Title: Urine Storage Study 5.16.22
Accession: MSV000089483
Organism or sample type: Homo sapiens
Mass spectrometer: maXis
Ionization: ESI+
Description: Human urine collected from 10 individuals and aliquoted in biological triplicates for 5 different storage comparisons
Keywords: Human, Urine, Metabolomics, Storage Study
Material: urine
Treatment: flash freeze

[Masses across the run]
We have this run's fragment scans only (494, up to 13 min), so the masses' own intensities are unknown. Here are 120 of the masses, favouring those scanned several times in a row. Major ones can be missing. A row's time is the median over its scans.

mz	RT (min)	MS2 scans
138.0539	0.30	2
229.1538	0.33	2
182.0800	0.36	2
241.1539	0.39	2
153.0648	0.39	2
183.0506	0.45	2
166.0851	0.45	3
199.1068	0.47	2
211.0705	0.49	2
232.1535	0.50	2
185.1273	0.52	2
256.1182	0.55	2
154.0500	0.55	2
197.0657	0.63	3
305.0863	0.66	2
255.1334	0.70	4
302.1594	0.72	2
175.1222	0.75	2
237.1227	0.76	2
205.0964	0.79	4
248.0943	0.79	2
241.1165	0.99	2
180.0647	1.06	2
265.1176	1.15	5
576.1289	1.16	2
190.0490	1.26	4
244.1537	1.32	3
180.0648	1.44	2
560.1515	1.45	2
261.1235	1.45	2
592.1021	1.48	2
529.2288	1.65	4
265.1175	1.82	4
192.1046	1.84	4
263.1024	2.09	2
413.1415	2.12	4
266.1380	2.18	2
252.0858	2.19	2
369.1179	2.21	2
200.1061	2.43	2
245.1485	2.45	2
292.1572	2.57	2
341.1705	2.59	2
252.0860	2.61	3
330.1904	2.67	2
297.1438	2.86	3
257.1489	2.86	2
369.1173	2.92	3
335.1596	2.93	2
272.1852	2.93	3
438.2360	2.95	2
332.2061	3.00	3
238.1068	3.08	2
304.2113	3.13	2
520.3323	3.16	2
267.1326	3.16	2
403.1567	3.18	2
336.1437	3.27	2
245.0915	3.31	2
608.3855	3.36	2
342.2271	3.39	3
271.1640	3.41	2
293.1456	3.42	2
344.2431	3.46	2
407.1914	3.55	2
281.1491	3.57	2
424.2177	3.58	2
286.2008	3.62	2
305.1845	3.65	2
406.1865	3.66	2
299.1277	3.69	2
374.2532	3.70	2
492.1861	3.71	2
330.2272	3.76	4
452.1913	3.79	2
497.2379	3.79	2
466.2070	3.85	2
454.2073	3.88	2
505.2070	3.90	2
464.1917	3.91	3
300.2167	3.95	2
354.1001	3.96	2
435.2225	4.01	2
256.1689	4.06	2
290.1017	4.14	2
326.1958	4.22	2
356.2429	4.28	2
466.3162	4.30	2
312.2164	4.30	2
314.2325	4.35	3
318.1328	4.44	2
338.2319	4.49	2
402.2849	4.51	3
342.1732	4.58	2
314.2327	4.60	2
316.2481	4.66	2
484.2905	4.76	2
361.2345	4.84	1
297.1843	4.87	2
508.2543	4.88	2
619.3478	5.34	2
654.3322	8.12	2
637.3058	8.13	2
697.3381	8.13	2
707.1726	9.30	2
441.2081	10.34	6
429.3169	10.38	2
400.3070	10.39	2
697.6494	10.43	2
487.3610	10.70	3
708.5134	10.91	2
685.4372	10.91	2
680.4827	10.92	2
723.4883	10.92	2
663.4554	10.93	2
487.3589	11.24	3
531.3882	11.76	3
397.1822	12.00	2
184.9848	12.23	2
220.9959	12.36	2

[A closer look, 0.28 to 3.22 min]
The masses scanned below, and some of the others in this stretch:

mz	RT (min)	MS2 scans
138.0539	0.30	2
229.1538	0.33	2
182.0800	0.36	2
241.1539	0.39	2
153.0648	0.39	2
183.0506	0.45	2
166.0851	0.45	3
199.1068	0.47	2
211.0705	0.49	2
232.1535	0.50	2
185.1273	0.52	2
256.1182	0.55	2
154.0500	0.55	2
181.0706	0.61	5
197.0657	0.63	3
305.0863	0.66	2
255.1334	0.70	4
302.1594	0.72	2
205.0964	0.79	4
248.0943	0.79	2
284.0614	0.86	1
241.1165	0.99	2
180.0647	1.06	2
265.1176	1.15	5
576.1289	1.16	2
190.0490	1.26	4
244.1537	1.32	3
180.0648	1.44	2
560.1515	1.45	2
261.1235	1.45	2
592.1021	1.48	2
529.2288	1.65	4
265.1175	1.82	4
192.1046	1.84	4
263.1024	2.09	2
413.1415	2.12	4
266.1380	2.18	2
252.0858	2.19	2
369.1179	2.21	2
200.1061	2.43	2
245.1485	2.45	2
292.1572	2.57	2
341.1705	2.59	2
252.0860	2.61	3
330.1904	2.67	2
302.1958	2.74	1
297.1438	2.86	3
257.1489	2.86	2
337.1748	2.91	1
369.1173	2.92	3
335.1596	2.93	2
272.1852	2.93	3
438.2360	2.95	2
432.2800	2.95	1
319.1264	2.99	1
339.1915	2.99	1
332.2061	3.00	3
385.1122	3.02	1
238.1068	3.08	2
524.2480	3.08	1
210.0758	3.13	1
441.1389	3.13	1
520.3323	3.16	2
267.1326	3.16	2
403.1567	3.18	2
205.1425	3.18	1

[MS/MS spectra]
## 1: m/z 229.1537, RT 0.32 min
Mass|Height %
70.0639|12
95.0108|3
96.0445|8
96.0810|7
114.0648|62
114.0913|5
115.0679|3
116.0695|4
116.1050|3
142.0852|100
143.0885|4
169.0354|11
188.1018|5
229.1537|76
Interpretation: Tentatively Tmap, CC(C(=O)N1CCCC1C(=O)[O-])[N+](C)(C)C (C11H21N2O3, [M]+). This scan alone may not settle the call.
Ranked candidates: Tmap, CC(C(=O)N1CCCC1C(=O)[O-])[N+](C)(C)C as [M]+ 59% | C[N+](C)(C)CCC(=O)N1CCCC1C(=O)O as [M]+ (in silico) 3% | not listed 38%
Annotated peaks: 229.1537: precursor | 142.0852: C7H12NO2+ loss of C4H9NO | 114.0913: C6H12NO+ loss of C5H9NO2 | 96.0810: C6H10N+ loss of C5H11NO3 | 96.0445: C5H6NO+ loss of C6H15NO2 | 70.0639: C4H8N+ loss of C7H13NO3

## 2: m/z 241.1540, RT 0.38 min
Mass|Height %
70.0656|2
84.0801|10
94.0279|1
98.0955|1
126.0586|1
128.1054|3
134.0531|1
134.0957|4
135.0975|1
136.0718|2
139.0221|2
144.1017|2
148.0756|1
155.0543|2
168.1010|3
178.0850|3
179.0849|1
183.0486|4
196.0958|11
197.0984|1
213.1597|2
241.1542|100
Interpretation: Tentative composition C12H21N2O3+.
Annotated peaks: 241.1542: precursor | 213.1597: C11H21N2O2+ loss of CO | 196.0958: C10H14NO3+ loss of C2H7N | 178.0850: C10H12NO2+ | 168.1010: C9H14NO2+ loss of C3H7NO | 148.0756: C9H10NO+ | 144.1017: C7H14NO2+ loss of C5H7NO | 134.0957: C9H12N+ loss of C3H9NO3 | 128.1054: C7H14NO+ loss of C5H7NO2 | 98.0955: C6H12N+ loss of C6H9NO3 | 94.0279: C5H4NO+ loss of C7H17NO2 | 84.0801: C5H10N+ loss of C7H11NO3 | 70.0656: C4H8N+ loss of C8H13NO3

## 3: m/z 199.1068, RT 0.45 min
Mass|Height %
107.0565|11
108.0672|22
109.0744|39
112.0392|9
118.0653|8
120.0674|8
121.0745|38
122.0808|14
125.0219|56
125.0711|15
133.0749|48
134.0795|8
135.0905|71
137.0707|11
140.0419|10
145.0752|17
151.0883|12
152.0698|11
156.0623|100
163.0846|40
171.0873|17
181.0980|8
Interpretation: Likely formula C9H14N2O3 ([M+H]+, ion C9H15N2O3+). Likely class: Diazines.
Ranked candidates for C9H14N2O3 [M+H]+: 2-Methyl-3-(2',3',4'-trihydroxybutyl)pyrazine, Cc1nccnc1CC(O)C(O)CO 41% | 4-(6-methylpyrazin-2-yl)butane-1,2,3-triol, Cc1cncc(CC(O)C(O)CO)n1 10% | not listed 49%
Annotated peaks: 163.0846: C9H11N2O+ loss of 2 H2O | 152.0698: C8H10NO2+ loss of CH5NO | 145.0752: C9H9N2+ loss of 3 H2O | 137.0707: C7H9N2O+ loss of C2H6O2 | 135.0905: C8H11N2+ loss of CH2O2 + H2O | 133.0749: C8H9N2+ | 125.0711: C6H9N2O+ loss of C3H6O2 | 125.0219: C6H5O3+ loss of C3H10N2 | 121.0745: C7H9N2+ loss of C2H6O3 | 118.0653: C8H8N+ | 112.0392: C5H6NO2+ loss of C4H9NO | 109.0744: C6H9N2+ loss of C3H6O3

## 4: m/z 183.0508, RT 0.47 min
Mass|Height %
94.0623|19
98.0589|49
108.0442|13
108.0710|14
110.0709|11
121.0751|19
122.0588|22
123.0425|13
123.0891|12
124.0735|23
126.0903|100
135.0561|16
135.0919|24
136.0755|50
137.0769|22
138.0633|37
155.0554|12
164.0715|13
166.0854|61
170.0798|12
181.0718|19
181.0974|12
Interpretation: The ion is C6H7N4O3+. This scan alone may not settle the call. Much of the strong signal is not assigned to this ion.

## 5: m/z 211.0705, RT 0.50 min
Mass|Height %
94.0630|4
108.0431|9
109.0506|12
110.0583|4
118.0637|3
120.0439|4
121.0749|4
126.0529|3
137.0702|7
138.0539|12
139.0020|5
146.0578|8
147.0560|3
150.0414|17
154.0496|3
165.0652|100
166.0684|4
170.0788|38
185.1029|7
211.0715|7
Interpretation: Likely formula C9H10N2O4 ([M+H]+, ion C9H11N2O4+). Likely class: Carboxylic acids and derivatives.
Ranked candidates for C9H10N2O4 [M+H]+: 2-[(1-methyl-6-oxopyridine-3-carbonyl)amino]acetic acid, Cn1cc(C(=O)NCC(=O)O)ccc1=O 24% | not listed 76%
Annotated peaks: 211.0715: precursor | 165.0652: C8H9N2O2+ loss of CH2O2 | 138.0539: C7H8NO2+ loss of C2H3NO2 | 137.0702: C7H9N2O+ loss of C2H2O3 | 108.0431: C6H6NO+ loss of C3H5NO3 | 94.0630: C6H8N+ loss of C3H3NO4

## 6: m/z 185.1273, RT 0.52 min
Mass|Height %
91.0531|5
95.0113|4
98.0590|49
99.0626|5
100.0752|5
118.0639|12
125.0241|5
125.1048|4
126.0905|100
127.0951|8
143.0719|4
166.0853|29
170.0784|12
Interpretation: Likely N-[3-(2-oxopyrrolidin-1-yl)propyl]acetamide, CC(=O)NCCCN1CCCC1=O (C9H16N2O2, [M+H]+).
Ranked candidates for C9H16N2O2 [M+H]+: N-[3-(2-oxopyrrolidin-1-yl)propyl]acetamide, CC(=O)NCCCN1CCCC1=O 76% | not listed 24%
Annotated peaks: 126.0905: C7H12NO+ (piece *CCCN1CCCC1=O) | 118.0639: C8H8N+ | 100.0752: C5H10NO+ loss of C4H7NO | 98.0590: C5H8NO+ loss of C4H9NO | 91.0531: C7H7+

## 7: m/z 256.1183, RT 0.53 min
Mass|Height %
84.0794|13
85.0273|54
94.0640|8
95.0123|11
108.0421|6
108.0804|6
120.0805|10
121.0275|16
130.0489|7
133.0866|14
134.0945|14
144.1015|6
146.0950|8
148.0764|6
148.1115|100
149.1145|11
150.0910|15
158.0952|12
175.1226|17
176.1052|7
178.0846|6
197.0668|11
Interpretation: Tentatively 2-furoylcarnitine, C[N+](C)(C)CC(CC(=O)[O-])OC(=O)c1ccco1 (C12H17NO5, [M+H]+). This scan alone may not settle the call.
Ranked candidates for C12H17NO5 [M+H]+: 2-furoylcarnitine, C[N+](C)(C)CC(CC(=O)[O-])OC(=O)c1ccco1 55% | not listed 45%
Annotated peaks: 178.0846: C10H12NO2+ loss of C2H6O3 | 176.1052: C11H14NO+ loss of CH4O4 | 158.0952: C11H12N+ | 150.0910: C9H12NO+ loss of C3H6O4 | 148.1115: C10H14N+ loss of C2H4O5 | 146.0950: C10H12N+ loss of C2H6O5 | 144.1015: C7H14NO2+ loss of C5H4O3 | 134.0945: C9H12N+ loss of C3H6O5 | 130.0489: C5H8NO3+ loss of C7H10O2 | 121.0275: C7H5O2+ loss of C5H13NO3 | 120.0805: C8H10N+ loss of C4H8O5 | 108.0804: C7H10N+ loss of C5H8O5 | 95.0123: C5H3O2+ loss of C7H15NO3 | 94.0640: C6H8N+ loss of C6H10O5 | 85.0273: C4H5O2+ loss of C8H13NO3 | 84.0794: C5H10N+ loss of C7H8O5

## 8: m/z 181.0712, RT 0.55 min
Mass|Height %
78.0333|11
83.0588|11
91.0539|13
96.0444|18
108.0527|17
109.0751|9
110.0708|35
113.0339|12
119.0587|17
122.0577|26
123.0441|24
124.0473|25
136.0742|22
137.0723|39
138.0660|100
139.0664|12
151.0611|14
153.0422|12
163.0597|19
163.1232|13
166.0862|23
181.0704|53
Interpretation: Tentatively Theobromine, Cn1cnc2c1c(=O)[nH]c(=O)n2C (C7H8N4O2, [M+H]+). Likely class: Imidazopyrimidines.
Ranked candidates for C7H8N4O2 [M+H]+: Theobromine, Cn1cnc2c1c(=O)[nH]c(=O)n2C 56% | 3-ethyl-7H-purine-2,6-dione, CCn1c(=O)[nH]c(=O)c2[nH]cnc21 3% | not listed 41%
Annotated peaks: 181.0704: precursor | 163.0597: C7H7N4O+ loss of H2O | 151.0611: C6H7N4O+ loss of CH2O | 138.0660: C6H8N3O+ loss of HNCO | 113.0339: C4H5N2O2+ loss of C3H4N2 | 110.0708: C5H8N3+ loss of C2HNO2 | 109.0751: C6H9N2+ loss of CN2O2 | 96.0444: C5H6NO+ loss of C2H3N3O | 83.0588: C4H7N2+ loss of C3H2N2O2 | 78.0333: C5H4N+ loss of C2H5N3O2

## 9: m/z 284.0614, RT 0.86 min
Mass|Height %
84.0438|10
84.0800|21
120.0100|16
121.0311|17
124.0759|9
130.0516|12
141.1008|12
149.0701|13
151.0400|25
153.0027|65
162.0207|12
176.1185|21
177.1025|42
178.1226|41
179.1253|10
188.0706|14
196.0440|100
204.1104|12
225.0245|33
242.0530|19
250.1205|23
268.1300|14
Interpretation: Likely formula C9H17NO5S2 ([M+H]+, ion C9H18NO5S2+). Likely class: Carboxylic acids and derivatives.
Ranked candidates for C9H17NO5S2 [M+H]+: 2-acetamido-3-(2-ethylsulfonylethylsulfanyl)propanoic acid, CCS(=O)(=O)CCSCC(NC(C)=O)C(=O)O 10% | CC(=O)NC(CSCCCS(C)(=O)=O)C(=O)O (in silico) 6% | not listed 84%
Annotated peaks: 225.0245: C7H13O4S2+ loss of C2H5NO | 196.0440: C6H14NO2S2+ loss of C3H4O3 | 162.0207: C5H8NO3S+ loss of C4H10O2S | 153.0027: C4H9O2S2+ loss of C5H9NO3 | 151.0400: C5H11O3S+ loss of C4H7NO2S | 124.0759: C7H10NO+ | 121.0311: C4H9O2S+ loss of C5H9NO3S | 120.0100: C3H6NO2S+ loss of C6H12O3S | 84.0800: C5H10N+ loss of C4H8O5S2 | 84.0438: C4H6NO+

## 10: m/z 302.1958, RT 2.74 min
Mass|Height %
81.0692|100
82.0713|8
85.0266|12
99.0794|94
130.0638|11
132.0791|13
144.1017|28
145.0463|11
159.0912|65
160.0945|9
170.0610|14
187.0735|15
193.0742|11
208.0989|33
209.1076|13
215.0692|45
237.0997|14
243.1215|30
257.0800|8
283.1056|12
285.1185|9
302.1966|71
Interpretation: Likely formula C15H27NO5 ([M+H]+, ion C15H28NO5+). This scan alone may not settle the call.
Ranked candidates for C15H27NO5 [M+H]+: CC1CCCC(CC(=O)OC(CC(=O)[O-])C[N+](C)(C)C)O1 (in silico) 11% | CCC1CCC(CC(=O)OC(CC(=O)[O-])C[N+](C)(C)C)O1 (in silico) 3% | not listed 86%
Annotated peaks: 302.1966: precursor | 243.1215: C12H19O5+ loss of C3H9N | 144.1017: C7H14NO2+ loss of C8H14O3 | 132.0791: C9H10N+ | 130.0638: C9H8N+ | 99.0794: C6H11O+ | 85.0266: C4H5O2+ | 81.0692: C6H9+

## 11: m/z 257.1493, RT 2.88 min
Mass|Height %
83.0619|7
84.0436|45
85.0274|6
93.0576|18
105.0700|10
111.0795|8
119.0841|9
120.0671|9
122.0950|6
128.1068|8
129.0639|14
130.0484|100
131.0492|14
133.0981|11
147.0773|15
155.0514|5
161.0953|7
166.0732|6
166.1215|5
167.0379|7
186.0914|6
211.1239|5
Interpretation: Tentative composition C12H21N2O4+.
Ranked candidates for C12H20N2O4 [M+H]+: 5-amino-2-(hept-2-enoylamino)-5-oxopentanoic acid, CCCCC=CC(=O)NC(CCC(N)=O)C(=O)O (in silico) 11% | N(2)-[(2E)-3-methylhex-2-enoyl]-glutamine, CCCC(C)=CC(=O)NC(CCC(N)=O)C(=O)O 4% | not listed 85%
Annotated peaks: 186.0914: C12H12NO+ | 166.1215: C10H16NO+ loss of C2H5NO3 | 161.0953: C11H13O+ | 130.0484: C5H8NO3+ loss of C7H13NO | 129.0639: C5H9N2O2+ loss of C7H12O2 | 128.1068: C7H14NO+ loss of C5H7NO3 | 122.0950: C8H12N+ loss of C4H9NO4 | 119.0841: C9H11+ loss of C3H10N2O4 | 111.0795: C7H11O+ loss of C5H10N2O3 | 105.0700: C8H9+ loss of C4H12N2O4 | 85.0274: C4H5O2+ loss of C8H16N2O2 | 84.0436: C4H6NO+ loss of C8H15NO3

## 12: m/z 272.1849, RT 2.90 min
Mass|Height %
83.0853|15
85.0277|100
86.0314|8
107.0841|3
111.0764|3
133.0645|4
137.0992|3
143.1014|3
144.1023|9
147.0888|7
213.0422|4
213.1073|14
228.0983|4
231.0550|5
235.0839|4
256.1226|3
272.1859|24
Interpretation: The ion is C14H26NO4+. This scan alone may not settle the call.
Annotated peaks: 272.1859: precursor | 85.0277: C4H5O2+ loss of C10H21NO2 | 83.0853: C6H11+ loss of C8H15NO4

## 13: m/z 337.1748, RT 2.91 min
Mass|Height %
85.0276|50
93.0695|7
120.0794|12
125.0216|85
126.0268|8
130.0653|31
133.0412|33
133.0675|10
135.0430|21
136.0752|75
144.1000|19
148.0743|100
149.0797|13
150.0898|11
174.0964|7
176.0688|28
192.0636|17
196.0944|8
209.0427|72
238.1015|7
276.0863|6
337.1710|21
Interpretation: Tentative composition C17H25N2O5+.
Annotated peaks: 337.1710: precursor | 209.0427: C10H9O5+ loss of C7H16N2 | 196.0944: C10H14NO3+ loss of C7H11NO2 | 192.0636: C10H10NO3+ loss of C7H15NO2 | 176.0688: C10H10NO2+ loss of C7H15NO3 | 150.0898: C9H12NO+ loss of C8H13NO4 | 148.0743: C9H10NO+ loss of C8H15NO4 | 144.1000: C7H14NO2+ loss of C10H11NO3 | 136.0752: C8H10NO+ | 135.0430: C8H7O2+ | 130.0653: C9H8N+ | 125.0216: C6H5O3+ | 120.0794: C8H10N+ | 93.0695: C7H9+ | 85.0276: C4H5O2+

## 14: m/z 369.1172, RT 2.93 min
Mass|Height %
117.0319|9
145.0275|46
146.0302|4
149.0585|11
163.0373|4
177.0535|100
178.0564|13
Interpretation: Tentatively 3-O-Feruloylquinic acid, COc1cc(C=CC(=O)OC2CC(O)(C(=O)O)CC(O)C2O)ccc1O (C17H20O9, [M+H]+). Likely class: Organooxygen compounds.
Ranked candidates for C17H20O9 [M+H]+: 3-O-Feruloylquinic acid, COc1cc(C=CC(=O)OC2CC(O)(C(=O)O)CC(O)C2O)ccc1O 69% | COc1ccc(C=CC(=O)OC2CC(O)(C(=O)O)CC(O)C2O)cc1O 8% | 4-Feruloylquinic acid, COc1cc(C=CC(=O)OC2C(O)CC(O)(C(=O)O)CC2O)ccc1O 4% | not listed 19%
Annotated peaks: 177.0535: C10H9O3+ loss of C7H12O6 | 163.0373: C9H7O3+ | 149.0585: C9H9O2+ | 145.0275: C9H5O2+ | 117.0319: C8H5O+

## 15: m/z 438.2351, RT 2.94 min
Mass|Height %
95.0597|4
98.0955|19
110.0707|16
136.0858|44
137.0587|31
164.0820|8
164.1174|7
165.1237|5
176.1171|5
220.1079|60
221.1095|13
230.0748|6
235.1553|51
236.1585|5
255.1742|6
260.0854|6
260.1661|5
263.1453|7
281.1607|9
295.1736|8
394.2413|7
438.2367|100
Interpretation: Losses from the precursor: CO2 to 394.2413, C8H13NO5 to 235.1553. By mass alone: 98.0955 C6H12N+, 95.0597 C5H7N2+. Formula: undetermined. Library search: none.

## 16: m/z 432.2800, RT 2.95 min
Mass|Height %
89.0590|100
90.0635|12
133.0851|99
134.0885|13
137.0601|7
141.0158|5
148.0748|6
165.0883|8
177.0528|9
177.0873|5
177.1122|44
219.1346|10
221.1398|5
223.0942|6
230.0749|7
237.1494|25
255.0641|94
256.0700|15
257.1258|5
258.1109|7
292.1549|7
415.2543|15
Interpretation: The ion is C18H42NO10+. This scan alone may not settle the call.
Annotated peaks: 415.2543: C18H39O10+ loss of NH3 | 223.0942: C12H15O4+ | 219.1346: C14H19O2+ | 177.1122: C8H17O4+ | 177.0528: C10H9O3+ | 165.0883: C10H13O2+ | 141.0158: C6H5O4+ | 137.0601: C8H9O2+ | 133.0851: C6H13O3+ | 89.0590: C4H9O2+

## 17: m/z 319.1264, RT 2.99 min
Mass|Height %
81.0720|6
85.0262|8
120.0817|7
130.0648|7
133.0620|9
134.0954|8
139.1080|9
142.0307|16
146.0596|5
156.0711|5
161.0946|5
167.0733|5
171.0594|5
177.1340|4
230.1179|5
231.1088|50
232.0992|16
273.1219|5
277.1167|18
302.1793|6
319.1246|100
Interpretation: Likely formula C14H20N2O5 ([M+Na]+, ion C14H20N2NaO5+). This ion alone may not settle the call.
Annotated peaks: 319.1246: precursor | 277.1167: C14H17N2O4+ | 231.1088: C11H16N2NaO2+ loss of C3H4O3 | 161.0946: C11H13O+ loss of C3H7N2NaO4 | 146.0596: C9H8NO+ loss of C5H12NNaO4 | 139.1080: C7H16NaO+ loss of C7H4N2O4 | 134.0954: C9H12N+ loss of C5H8NNaO5 | 133.0620: C7H10NaO+ loss of C7H10N2O4 | 130.0648: C9H8N+ loss of C5H12NNaO5 | 85.0262: C2H6NaO2+

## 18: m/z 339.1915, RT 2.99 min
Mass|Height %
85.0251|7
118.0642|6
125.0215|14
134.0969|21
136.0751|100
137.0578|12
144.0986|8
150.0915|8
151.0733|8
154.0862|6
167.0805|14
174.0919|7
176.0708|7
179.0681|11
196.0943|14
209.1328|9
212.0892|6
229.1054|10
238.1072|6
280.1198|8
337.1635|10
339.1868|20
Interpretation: By mass alone: 154.0862 C8H12NO2+, 118.0642 C8H8N+. Formula: undetermined. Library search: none.

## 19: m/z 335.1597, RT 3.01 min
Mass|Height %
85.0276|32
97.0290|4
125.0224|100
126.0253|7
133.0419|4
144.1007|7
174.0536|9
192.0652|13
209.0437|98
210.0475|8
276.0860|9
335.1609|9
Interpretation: Tentative composition C17H23N2O5+.
Ranked candidates for C17H22N2O5 [M+H]+: C[N+](C)(C)CC(CC(=O)[O-])OC(=O)c1ccc(Cn2cccc2)o1 (in silico) 16% | not listed 84%
Annotated peaks: 335.1609: precursor | 276.0860: C14H14NO5+ loss of C3H9N | 209.0437: C10H9O5+ loss of C7H14N2 | 192.0652: C10H10NO3+ loss of C7H13NO2 | 174.0536: C10H8NO2+ loss of C7H15NO3 | 144.1007: C7H14NO2+ loss of C10H9NO3 | 125.0224: C6H5O3+ | 97.0290: C5H5O2+ | 85.0276: C4H5O2+

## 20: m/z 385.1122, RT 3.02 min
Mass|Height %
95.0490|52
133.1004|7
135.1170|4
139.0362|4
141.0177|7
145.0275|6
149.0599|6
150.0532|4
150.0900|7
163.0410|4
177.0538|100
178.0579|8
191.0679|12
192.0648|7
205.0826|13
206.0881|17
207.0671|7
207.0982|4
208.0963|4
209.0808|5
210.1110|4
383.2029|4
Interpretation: Likely formula C17H20O10 ([M+H]+, ion C17H21O10+).
Annotated peaks: 209.0808: C11H13O4+ loss of C6H8O6 | 205.0826: C12H13O3+ loss of C5H8O7 | 191.0679: C11H11O3+ loss of C6H10O7 | 177.0538: C10H9O3+ | 149.0599: C9H9O2+ | 145.0275: C9H5O2+ | 141.0177: C6H5O4+ | 135.1170: C10H15+ | 133.1004: C10H13+ | 95.0490: C6H7O+

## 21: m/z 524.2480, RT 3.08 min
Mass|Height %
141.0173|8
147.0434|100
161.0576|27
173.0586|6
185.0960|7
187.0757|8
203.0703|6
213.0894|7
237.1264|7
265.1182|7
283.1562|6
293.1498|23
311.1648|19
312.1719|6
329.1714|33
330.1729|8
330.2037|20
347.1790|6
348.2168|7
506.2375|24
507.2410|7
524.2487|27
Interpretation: Tentative composition C26H38NO10+.
Annotated peaks: 524.2487: precursor | 506.2375: C26H36NO9+ loss of H2O | 348.2168: C20H30NO4+ loss of C6H8O6 | 330.2037: C20H28NO3+ loss of C6H10O7 | 329.1714: C20H25O4+ loss of C6H13NO6 | 312.1719: C23H22N+ | 265.1182: C18H17O2+ | 237.1264: C17H17O+ | 213.0894: C14H13O2+ | 203.0703: C12H11O3+ | 185.0960: C13H13O+ | 173.0586: C11H9O2+ | 161.0576: C10H9O2+ | 147.0434: C9H7O2+ | 141.0173: C6H5O4+

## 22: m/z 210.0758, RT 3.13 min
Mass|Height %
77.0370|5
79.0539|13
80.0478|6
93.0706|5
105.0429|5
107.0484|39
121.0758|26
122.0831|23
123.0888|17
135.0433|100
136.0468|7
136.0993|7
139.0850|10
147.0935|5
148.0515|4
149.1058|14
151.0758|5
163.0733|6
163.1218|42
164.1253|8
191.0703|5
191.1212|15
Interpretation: Tentative composition C10H12NO4+. This spectrum alone may not be enough to confirm it.
Annotated peaks: 135.0433: C8H7O2+ loss of C2H5NO2 | 107.0484: C7H7O+ loss of C3H5NO3 | 93.0706: C7H9+ loss of C3H3NO4 | 80.0478: C5H6N+ loss of C5H6O4 | 79.0539: C6H7+ loss of C4H5NO4 | 77.0370: C6H5+ loss of C4H7NO4

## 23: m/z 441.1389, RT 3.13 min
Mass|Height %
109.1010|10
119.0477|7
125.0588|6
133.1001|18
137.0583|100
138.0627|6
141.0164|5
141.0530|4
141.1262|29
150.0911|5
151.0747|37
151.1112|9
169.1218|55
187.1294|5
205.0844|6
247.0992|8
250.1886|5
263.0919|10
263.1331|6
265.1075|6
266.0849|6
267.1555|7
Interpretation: Tentative composition C20H25O11+. This scan alone may not settle the call.
Annotated peaks: 205.0844: C12H13O3+ | 169.1218: C10H17O2+ | 151.1112: C10H15O+ | 151.0747: C9H11O2+ | 141.1262: C9H17O+ | 141.0530: C7H9O3+ | 141.0164: C6H5O4+ | 137.0583: C8H9O2+ | 133.1001: C10H13+ | 125.0588: C7H9O2+ | 119.0477: C8H7O+ | 109.1010: C8H13+

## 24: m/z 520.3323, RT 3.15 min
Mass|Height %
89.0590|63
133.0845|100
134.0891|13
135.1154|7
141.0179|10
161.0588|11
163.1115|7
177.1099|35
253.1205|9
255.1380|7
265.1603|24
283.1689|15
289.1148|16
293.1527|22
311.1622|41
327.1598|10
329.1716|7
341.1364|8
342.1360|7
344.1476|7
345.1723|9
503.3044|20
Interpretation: Likely undecaethylene glycol, OCCOCCOCCOCCOCCOCCOCCOCCOCCOCCOCCO (C22H46O12, [M+NH4]+). Likely class: Organooxygen compounds.
Ranked candidates for C22H46O12 [M+NH4]+: undecaethylene glycol, OCCOCCOCCOCCOCCOCCOCCOCCOCCOCCOCCO 85% | CCOC(O)COCCOCCOCCOCCOCCOCCOCCOCCOCCO 4% | not listed 11%
Annotated peaks: 503.3044: C22H47O12+ loss of NH3 | 345.1723: C13H29O10+ loss of C9H21NO2 | 283.1689: C19H23O2+ | 265.1603: C12H25O6+ (piece *CCOCCOCCOCCOCCOCCO) | 255.1380: C17H19O2+ | 253.1205: C17H17O2+ | 177.1099: C8H17O4+ (piece *CCOCCOCCOCCO) | 163.1115: C11H15O+ | 161.0588: C10H9O2+ | 141.0179: C6H5O4+ | 135.1154: C10H15+ | 133.0845: C6H13O3+ (piece *CCOCCOCCO) | 89.0590: C4H9O2+ (piece *CCOCCO)

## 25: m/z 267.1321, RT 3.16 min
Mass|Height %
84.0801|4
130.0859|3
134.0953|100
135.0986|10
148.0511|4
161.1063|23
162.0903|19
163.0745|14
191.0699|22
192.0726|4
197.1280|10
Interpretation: Tentative composition C13H19N2O4+. This spectrum alone may not be enough to confirm it.
Ranked candidates for C13H18N2O4 [M+H]+: COC(=O)c1cc(NC(CC(C)C)C(=O)O)ccn1 14% | COC(=O)c1ccc(NC(CC(C)C)C(=O)O)cn1 (in silico) 12% | not listed 74%
Annotated peaks: 197.1280: C10H17N2O2+ loss of C3H2O2 | 191.0699: C11H11O3+ loss of C2H8N2O | 163.0745: C10H11O2+ loss of C3H8N2O2 | 162.0903: C10H12NO+ loss of C3H7NO3 | 161.1063: C10H13N2+ loss of C3H6O4 | 134.0953: C9H12N+ loss of C4H7NO4 | 84.0801: C5H10N+ loss of C8H9NO4

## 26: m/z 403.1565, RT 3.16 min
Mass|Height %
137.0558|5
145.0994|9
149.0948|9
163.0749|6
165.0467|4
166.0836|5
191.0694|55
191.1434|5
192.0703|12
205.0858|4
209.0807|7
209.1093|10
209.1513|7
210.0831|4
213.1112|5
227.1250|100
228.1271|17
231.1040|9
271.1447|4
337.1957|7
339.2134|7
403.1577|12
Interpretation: The ion is C16H28NaO10+. This scan alone may not settle the call.
Annotated peaks: 403.1577: precursor | 213.1112: C11H17O4+ loss of C5H11NaO6 | 209.0807: C11H13O4+ | 205.0858: C12H13O3+ | 191.0694: C11H11O3+ | 163.0749: C10H11O2+ | 149.0948: C10H13O+ | 145.0994: C11H13+ | 137.0558: C6H10NaO2+

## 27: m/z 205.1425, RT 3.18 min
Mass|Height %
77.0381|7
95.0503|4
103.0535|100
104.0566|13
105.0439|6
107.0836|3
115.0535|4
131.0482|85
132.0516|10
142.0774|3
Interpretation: Likely formula C10H20O4 ([M+H]+, ion C10H21O4+).
Annotated peaks: 103.0535: C8H7+ | 77.0381: C6H5+

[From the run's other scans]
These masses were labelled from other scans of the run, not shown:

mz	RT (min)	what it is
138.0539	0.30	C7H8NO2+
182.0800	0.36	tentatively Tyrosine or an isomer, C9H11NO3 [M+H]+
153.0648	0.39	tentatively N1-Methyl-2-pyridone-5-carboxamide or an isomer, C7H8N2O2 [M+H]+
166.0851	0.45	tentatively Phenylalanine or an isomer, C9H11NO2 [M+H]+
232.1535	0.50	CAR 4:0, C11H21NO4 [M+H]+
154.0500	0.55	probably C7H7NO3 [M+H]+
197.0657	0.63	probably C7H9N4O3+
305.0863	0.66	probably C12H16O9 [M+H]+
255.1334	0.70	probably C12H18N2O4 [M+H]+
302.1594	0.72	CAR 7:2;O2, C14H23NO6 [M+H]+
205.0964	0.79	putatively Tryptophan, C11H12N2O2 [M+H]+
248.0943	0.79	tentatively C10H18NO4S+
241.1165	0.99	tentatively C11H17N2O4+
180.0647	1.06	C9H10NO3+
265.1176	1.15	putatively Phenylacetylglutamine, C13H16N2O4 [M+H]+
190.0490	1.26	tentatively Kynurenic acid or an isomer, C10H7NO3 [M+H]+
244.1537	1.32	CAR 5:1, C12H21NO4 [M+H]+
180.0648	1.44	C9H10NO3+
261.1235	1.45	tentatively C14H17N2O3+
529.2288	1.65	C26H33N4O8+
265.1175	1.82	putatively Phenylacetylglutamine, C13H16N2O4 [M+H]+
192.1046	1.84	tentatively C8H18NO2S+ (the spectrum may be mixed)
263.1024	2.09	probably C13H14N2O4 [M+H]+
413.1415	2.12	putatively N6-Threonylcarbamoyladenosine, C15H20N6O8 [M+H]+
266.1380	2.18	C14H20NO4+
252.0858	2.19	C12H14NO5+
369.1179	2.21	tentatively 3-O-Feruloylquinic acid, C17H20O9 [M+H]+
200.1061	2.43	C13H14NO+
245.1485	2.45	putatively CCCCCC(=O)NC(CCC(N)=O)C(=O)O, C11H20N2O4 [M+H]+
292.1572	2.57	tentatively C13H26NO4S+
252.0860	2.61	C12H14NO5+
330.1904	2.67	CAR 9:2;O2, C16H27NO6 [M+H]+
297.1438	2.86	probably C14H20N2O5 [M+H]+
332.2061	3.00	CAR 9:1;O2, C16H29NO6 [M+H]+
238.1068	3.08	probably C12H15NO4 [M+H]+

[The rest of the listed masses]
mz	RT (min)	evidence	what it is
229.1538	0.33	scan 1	tentatively Tmap, C11H21N2O3 [M]+
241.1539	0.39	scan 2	tentatively C12H21N2O3+
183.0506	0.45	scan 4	probably C6H7N4O3+ (the spectrum may be mixed)
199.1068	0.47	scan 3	probably C9H14N2O3 [M+H]+
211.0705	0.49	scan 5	probably C9H10N2O4 [M+H]+
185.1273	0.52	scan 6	likely N-[3-(2-oxopyrrolidin-1-yl)propyl]acetamide, C9H16N2O2 [M+H]+
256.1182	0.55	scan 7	tentatively 2-furoylcarnitine, C12H17NO5 [M+H]+
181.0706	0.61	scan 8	tentatively Theobromine, C7H8N4O2 [M+H]+
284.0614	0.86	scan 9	probably C9H17NO5S2 [M+H]+
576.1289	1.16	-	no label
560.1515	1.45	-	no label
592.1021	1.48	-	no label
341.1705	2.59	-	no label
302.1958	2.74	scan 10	probably C15H27NO5 [M+H]+
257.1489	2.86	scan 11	tentatively C12H21N2O4+
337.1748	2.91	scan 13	tentatively C17H25N2O5+
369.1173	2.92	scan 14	tentatively 3-O-Feruloylquinic acid, C17H20O9 [M+H]+
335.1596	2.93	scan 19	tentatively C17H23N2O5+
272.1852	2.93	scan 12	probably C14H26NO4+
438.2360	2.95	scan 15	no label
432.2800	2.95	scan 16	probably C18H42NO10+
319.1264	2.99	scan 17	probably C14H20N2O5 [M+Na]+
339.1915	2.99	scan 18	no label
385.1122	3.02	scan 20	probably C17H20O10 [M+H]+
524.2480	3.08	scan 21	tentatively C26H38NO10+
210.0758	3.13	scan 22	tentatively C10H12NO4+
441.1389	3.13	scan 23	tentatively C20H25O11+
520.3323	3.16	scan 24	likely undecaethylene glycol, C22H46O12 [M+NH4]+, usually a lab contaminant
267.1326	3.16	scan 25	tentatively C13H19N2O4+
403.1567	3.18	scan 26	probably C16H28NaO10+
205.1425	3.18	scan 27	probably C10H20O4 [M+H]+